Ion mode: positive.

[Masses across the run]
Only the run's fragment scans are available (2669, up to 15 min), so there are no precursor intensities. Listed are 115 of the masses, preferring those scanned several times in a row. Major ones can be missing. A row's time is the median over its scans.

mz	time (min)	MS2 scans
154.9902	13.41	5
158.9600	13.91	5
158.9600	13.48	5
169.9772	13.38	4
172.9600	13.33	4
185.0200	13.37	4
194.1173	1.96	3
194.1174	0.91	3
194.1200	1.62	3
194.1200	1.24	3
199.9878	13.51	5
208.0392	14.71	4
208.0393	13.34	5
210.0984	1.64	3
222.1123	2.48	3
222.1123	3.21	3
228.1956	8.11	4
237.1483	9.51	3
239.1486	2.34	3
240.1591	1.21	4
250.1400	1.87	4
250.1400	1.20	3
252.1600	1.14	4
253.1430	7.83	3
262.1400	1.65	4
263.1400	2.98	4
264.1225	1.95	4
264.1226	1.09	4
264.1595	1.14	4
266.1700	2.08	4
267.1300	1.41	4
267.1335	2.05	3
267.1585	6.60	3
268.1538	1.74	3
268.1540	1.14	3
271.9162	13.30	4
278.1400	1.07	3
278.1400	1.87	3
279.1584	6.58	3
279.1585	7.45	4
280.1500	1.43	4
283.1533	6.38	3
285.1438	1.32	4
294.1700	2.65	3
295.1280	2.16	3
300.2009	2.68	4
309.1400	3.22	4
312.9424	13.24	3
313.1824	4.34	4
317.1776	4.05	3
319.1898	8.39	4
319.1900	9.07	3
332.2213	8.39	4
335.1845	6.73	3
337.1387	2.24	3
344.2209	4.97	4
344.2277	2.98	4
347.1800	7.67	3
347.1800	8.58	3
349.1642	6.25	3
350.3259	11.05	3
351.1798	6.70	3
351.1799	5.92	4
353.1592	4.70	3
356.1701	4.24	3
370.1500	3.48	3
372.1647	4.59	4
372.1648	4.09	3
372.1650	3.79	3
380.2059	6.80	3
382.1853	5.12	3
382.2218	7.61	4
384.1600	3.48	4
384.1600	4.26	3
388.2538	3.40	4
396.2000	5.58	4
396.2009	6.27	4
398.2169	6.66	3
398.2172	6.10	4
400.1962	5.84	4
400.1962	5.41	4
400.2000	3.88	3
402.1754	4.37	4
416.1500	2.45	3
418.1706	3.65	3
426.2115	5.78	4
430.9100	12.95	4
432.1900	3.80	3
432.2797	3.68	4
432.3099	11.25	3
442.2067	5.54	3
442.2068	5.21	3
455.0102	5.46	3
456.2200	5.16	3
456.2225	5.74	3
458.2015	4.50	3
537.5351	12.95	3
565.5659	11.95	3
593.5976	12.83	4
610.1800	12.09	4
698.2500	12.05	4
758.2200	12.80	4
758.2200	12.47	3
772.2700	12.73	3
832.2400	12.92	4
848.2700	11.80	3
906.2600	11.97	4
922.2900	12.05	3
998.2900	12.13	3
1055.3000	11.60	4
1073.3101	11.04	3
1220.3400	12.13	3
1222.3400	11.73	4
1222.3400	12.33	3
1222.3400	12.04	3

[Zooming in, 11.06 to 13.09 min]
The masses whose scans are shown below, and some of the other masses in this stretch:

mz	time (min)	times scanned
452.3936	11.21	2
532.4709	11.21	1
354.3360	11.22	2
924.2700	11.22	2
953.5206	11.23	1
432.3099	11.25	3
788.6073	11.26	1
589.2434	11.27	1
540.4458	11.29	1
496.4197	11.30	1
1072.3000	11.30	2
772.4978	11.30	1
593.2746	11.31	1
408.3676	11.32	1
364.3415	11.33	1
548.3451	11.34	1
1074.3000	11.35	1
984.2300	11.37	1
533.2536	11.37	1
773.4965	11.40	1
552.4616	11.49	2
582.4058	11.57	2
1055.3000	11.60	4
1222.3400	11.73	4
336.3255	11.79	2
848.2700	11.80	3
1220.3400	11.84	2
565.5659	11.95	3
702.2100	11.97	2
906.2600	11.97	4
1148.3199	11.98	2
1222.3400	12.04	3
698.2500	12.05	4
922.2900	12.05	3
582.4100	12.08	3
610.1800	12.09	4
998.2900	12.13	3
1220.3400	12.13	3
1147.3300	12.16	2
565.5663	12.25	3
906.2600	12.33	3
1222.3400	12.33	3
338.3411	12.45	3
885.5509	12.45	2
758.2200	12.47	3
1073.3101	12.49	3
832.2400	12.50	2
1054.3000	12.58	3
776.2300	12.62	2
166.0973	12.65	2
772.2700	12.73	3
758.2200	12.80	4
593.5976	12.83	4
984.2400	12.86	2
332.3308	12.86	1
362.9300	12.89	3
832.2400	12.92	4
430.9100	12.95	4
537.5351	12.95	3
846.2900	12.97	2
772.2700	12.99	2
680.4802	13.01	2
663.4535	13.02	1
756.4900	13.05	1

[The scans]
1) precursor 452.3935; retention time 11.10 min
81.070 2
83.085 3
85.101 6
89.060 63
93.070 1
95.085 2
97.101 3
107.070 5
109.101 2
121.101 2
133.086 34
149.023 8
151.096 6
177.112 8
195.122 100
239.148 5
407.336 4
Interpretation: Ion C24H54NO6+, likely [M+NH4]+ of C24H50O6; structure open.
Possible structures for C24H50O6 [M+NH4]+ (probability):
10% CCCCCCCCCCCCCCOCCOCCOCCOCCOCCO
90% none of these

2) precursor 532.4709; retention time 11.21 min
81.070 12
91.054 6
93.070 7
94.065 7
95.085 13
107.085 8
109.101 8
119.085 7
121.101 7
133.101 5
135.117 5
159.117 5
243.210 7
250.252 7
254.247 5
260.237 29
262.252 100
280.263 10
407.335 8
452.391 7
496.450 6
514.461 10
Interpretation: Neutral losses: H2O to 514.461. Tentatively the lipid Cer 34:4;O2 (C34H61NO3, [M+H]+).

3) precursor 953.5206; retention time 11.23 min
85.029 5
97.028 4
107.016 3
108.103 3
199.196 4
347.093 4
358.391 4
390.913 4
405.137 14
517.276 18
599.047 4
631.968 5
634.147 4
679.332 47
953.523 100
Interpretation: Fragments with one fitting formula: 97.028 C5H5O2+, 85.029 C4H5O2+.

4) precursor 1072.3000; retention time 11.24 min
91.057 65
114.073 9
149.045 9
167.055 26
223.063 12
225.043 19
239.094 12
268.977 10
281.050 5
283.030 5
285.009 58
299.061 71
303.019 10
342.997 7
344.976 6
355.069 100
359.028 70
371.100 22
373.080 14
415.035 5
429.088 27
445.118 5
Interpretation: Likely siloxane background ion.

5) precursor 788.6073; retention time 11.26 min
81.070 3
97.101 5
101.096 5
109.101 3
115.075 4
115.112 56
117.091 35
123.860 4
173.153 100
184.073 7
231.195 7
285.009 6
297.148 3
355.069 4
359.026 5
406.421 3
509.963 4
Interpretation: Ion C40H86NO13+, likely [M+NH4]+ of C40H82O13; structure open. Likely class: Organooxygen compounds.
Possible structures for C40H82O13 [M+NH4]+ (probability):
49% CCCCOCC(C)OCC(C)OCC(C)OCC(C)OCC(C)OCC(C)OCC(C)OCC(C)OCC(C)OCC(C)OCC(C)OCC(C)O
15% CCCCOC(C)COC(C)COC(C)COC(C)COC(C)COC(C)COC(C)COC(C)COC(C)COC(C)COC(C)COC(C)CO
36% none of these

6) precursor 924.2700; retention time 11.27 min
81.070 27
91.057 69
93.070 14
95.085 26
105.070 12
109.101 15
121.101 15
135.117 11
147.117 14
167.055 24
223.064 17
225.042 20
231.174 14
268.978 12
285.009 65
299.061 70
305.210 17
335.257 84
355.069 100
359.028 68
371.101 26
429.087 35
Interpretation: Likely siloxane background ion.

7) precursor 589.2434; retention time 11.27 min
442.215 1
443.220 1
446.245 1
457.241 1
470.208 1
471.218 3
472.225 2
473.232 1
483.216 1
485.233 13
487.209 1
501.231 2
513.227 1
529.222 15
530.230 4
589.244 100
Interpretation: Neutral losses: C2H4O2 to 529.222. Best ion formula, uncertain: C35H33N4O5+.
Possible structures for C35H32N4O5 [M+H]+ (probability):
27% C=CC1=C(C)c2cc3[nH]c(c(C=CC(=O)O)c3C)c3c4nc(cc5[nH]c(cc1n2)c(C)c5CC)C(C)=C4C(=O)C3C(=O)OC
73% none of these

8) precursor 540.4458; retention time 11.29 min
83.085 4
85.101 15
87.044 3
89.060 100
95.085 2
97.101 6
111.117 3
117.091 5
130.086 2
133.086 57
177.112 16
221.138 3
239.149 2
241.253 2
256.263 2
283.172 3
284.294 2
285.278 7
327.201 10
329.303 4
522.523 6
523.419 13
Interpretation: Neutral losses: NH3 to 523.419. Tentatively CCCCCCCCCCCCCCOCCOCCOCCOCCOCCOCCOCCO or a related isomer (C28H58O8, [M+NH4]+). Likely class: Organooxygen compounds.

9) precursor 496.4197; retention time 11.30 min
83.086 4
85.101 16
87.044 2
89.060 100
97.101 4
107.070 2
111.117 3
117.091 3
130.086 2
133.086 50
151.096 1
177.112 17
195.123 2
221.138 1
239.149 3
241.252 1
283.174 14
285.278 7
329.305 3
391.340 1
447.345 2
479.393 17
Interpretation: Neutral losses: NH3 to 479.393. Tentatively 3,6,9,12,15,18-Hexaoxadotriacontan-1-ol, CCCCCCCCCCCCCCOCCOCCOCCOCCOCCOCCO or a related isomer (C26H54O7, [M+NH4]+). Likely class: Organooxygen compounds.

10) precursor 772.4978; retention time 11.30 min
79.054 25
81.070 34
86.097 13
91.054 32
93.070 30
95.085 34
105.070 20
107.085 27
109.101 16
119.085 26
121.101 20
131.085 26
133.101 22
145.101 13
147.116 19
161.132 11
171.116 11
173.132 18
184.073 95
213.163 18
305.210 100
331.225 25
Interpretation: Fragments with one fitting formula: 107.085 C8H11+, 95.085 C7H11+, 93.070 C7H9+, 91.054 C7H7+, 81.070 C6H9+. Commonly read as 91.054 (benzyl or tropylium), though other structures fit.

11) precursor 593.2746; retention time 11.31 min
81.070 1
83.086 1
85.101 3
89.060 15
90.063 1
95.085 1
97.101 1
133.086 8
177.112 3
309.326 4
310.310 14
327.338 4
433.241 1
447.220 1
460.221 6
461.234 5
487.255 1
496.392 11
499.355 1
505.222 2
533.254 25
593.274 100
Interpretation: Neutral losses: C2H4O2 to 533.254, C5H8O4 to 461.234. Ion C35H37N4O5+, likely [M+H]+ of C35H36N4O5; structure open.

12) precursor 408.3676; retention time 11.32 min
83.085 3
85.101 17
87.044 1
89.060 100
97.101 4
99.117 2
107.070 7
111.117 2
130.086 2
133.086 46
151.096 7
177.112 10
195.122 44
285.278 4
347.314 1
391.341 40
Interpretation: Neutral losses: NH3 to 391.341. Tentatively 2-[2-[2-(2-tetradecoxyethoxy)ethoxy]ethoxy]ethanol, CCCCCCCCCCCCCCOCCOCCOCCOCCO or a related isomer (C22H46O5, [M+NH4]+). Likely class: Organooxygen compounds.

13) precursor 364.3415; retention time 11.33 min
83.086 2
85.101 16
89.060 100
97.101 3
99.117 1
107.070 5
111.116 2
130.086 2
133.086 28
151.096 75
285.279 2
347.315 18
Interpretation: Neutral losses: NH3 to 347.315. Tentatively 2-[2-(2-tetradecoxyethoxy)ethoxy]ethanol, CCCCCCCCCCCCCCOCCOCCOCCO or a related isomer (C20H42O4, [M+NH4]+). Likely class: Organooxygen compounds.

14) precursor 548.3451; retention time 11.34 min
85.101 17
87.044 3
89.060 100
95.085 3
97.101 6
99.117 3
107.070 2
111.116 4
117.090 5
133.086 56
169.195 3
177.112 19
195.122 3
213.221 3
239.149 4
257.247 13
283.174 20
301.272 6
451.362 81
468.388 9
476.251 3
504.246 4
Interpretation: Tentatively CCCCCCCCCCCCOCCOCCOCCOCCOCCOCCOS(=O)(=O)O or a related isomer (C24H50O10S, [M+NH4]+). Likely class: Organic sulfuric acids and derivatives.

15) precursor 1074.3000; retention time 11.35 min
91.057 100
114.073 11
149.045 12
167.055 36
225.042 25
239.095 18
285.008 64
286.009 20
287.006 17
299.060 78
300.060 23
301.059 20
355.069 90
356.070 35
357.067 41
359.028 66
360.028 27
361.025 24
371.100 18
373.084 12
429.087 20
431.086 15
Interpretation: Likely siloxane background ion.

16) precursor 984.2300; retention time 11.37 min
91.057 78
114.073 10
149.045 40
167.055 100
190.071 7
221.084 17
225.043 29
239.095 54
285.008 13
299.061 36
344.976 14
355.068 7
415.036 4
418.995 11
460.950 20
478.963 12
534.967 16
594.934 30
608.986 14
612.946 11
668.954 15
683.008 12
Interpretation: Likely siloxane background ion.

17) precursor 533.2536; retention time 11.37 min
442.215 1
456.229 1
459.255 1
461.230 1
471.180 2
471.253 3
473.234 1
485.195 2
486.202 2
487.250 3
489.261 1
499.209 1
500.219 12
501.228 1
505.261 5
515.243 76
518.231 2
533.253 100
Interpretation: Neutral losses: H2O to 515.243. Ion C33H33N4O3+, likely [M+H]+ of C33H32N4O3; structure open. Likely class: Tetrapyrroles and derivatives.

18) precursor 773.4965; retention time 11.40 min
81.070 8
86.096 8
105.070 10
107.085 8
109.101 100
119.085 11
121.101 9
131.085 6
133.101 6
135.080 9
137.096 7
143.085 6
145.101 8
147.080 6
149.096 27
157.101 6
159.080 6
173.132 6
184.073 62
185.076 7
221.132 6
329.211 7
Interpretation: Fragments with one fitting formula: 149.096 C10H13O+, 119.085 C9H11+, 109.101 C8H13+, 107.085 C8H11+, 105.070 C8H9+.

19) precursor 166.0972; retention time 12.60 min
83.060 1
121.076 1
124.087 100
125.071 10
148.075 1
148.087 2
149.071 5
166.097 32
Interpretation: Ion C8H12N3O+, likely [M+H]+ of C8H11N3O; structure open. Likely class: Organonitrogen compounds.
Possible structures for C8H11N3O [M+H]+ (probability):
5% N-(4,6-dimethylpyrimidin-2-yl)acetamide, CC(=O)Nc1nc(C)cc(C)n1
5% N-(2,5-dimethylpyrimidin-4-yl)acetamide, CC(=O)Nc1nc(C)ncc1C (in silico)
90% none of these

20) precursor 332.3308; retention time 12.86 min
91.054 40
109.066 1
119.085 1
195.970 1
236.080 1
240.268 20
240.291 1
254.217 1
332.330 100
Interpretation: Benzyl-dimethyl-tetradecylammonium, CCCCCCCCCCCCCC[N+](C)(C)Cc1ccccc1 or a close isomer (C23H42N, [M]+). Likely class: Benzene and substituted derivatives.

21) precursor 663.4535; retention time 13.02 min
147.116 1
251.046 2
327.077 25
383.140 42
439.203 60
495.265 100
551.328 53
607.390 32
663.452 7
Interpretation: Level 2: Tris(2,4-di-tert-butylphenyl)phosphate | C42H63O4P | [M+H]+ | CC(C)(C)c1ccc(OP(=O)(Oc2ccc(C(C)(C)C)cc2C(C)(C)C)Oc2ccc(C(C)(C)C)cc2C(C)(C)C)c(C(C)(C)C)c1 Stereochemistry is not determined. Class: Organic acids and derivatives > Organic phosphoric acids and derivatives.

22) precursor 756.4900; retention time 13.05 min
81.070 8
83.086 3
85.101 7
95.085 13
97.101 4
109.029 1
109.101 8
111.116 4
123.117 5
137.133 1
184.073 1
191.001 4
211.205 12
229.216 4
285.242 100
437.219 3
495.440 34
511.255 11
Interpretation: Lipid: SQDG 14:0_14:0 (C37H70O12S, [M+NH4]+). Branching and the place of the chain on the backbone are not determined.

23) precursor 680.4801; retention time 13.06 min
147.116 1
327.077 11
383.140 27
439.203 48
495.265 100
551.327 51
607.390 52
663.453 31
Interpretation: Comes out with scan 21, and together they fit one molecule, C42H63O4P, as [M+H]+ there and [M+NH4]+ here. Tris(2,4-di-tert-butylphenyl)phosphate, CC(C)(C)c1ccc(OP(=O)(Oc2ccc(C(C)(C)C)cc2C(C)(C)C)Oc2ccc(C(C)(C)C)cc2C(C)(C)C)c(C(C)(C)C)c1 or a close isomer (C42H63O4P, [M+NH4]+). Likely class: Organic phosphoric acids and derivatives.
Possible structures for C42H63O4P [M+NH4]+ (probability):
42% Tris(2,4-di-tert-butylphenyl)phosphate, CC(C)(C)c1ccc(OP(=O)(Oc2ccc(C(C)(C)C)cc2C(C)(C)C)Oc2ccc(C(C)(C)C)cc2C(C)(C)C)c(C(C)(C)C)c1
58% none of these

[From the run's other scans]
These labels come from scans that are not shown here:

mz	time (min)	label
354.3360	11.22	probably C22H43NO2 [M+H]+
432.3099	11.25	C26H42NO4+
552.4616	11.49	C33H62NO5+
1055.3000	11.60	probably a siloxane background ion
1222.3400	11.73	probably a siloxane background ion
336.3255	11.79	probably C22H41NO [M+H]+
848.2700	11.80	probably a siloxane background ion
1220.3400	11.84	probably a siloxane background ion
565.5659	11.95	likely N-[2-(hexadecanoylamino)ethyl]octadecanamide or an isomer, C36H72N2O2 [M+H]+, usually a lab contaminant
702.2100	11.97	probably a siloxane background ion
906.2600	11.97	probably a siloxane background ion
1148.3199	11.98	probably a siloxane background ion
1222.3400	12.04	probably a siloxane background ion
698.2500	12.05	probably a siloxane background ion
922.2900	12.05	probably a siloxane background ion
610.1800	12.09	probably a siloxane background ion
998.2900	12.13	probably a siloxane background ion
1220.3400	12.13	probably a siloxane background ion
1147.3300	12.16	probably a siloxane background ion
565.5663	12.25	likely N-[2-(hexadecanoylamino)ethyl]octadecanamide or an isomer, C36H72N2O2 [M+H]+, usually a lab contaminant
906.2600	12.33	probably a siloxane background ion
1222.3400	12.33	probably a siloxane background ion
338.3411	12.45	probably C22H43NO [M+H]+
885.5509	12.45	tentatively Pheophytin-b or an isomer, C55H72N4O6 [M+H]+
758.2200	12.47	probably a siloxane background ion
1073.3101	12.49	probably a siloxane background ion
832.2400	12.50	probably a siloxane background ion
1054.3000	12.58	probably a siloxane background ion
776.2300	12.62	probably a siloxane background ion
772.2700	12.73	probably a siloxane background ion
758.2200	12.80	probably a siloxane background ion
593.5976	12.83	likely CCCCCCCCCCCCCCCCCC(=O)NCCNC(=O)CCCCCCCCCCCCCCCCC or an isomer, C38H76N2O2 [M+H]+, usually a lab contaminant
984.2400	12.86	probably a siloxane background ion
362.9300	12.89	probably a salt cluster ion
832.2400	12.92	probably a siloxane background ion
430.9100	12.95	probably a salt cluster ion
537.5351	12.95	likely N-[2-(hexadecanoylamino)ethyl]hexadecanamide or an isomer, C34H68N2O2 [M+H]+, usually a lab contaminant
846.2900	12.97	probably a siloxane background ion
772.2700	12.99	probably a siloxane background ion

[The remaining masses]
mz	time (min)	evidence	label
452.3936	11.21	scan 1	probably C24H50O6 [M+NH4]+, in a PEG-type series, so probably a contaminant
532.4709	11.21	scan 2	tentatively Cer 34:4;O2, C34H61NO3 [M+H]+
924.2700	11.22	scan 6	probably a siloxane background ion
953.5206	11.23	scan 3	unknown
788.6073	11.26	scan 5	probably C40H82O13 [M+NH4]+
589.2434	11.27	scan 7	tentatively C35H33N4O5+
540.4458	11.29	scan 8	tentatively CCCCCCCCCCCCCCOCCOCCOCCOCCOCCOCCOCCO or an isomer, C28H58O8 [M+NH4]+, usually a lab contaminant
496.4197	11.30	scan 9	tentatively 3,6,9,12,15,18-Hexaoxadotriacontan-1-ol or an isomer, C26H54O7 [M+NH4]+, usually a lab contaminant
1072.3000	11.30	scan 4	probably a siloxane background ion
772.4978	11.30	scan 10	unknown
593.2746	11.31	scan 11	probably C35H36N4O5 [M+H]+
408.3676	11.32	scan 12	tentatively 2-[2-[2-(2-tetradecoxyethoxy)ethoxy]ethoxy]ethanol or an isomer, C22H46O5 [M+NH4]+, usually a lab contaminant
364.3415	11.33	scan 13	tentatively 2-[2-(2-tetradecoxyethoxy)ethoxy]ethanol or an isomer, C20H42O4 [M+NH4]+, usually a lab contaminant
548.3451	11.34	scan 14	tentatively CCCCCCCCCCCCOCCOCCOCCOCCOCCOCCOS(=O)(=O)O or an isomer, C24H50O10S [M+NH4]+, usually a lab contaminant
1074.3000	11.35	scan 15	probably a siloxane background ion
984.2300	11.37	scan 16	probably a siloxane background ion
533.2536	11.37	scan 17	probably C33H32N4O3 [M+H]+
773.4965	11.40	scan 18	unknown
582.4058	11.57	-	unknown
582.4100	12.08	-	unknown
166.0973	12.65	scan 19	probably C8H11N3O [M+H]+
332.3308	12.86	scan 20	Benzyl-dimethyl-tetradecylammonium or an isomer, C23H42N [M]+, usually a lab contaminant
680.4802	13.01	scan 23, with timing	probably [M+NH4]+ of the molecule that gives 663.4535 (putatively Tris(2,4-di-tert-butylphenyl)phosphate), usually a lab contaminant
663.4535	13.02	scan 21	putatively Tris(2,4-di-tert-butylphenyl)phosphate, C42H63O4P [M+H]+, usually a lab contaminant
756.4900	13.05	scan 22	SQDG 14:0_14:0, C37H70O12S [M+NH4]+

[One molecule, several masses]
- At 13.02 min, 2 masses probably come from one molecule, putatively Tris(2,4-di-tert-butylphenyl)phosphate (C42H63O4P), usually a lab contaminant: 663.4535 [M+H]+ and 680.4802 [M+NH4]+.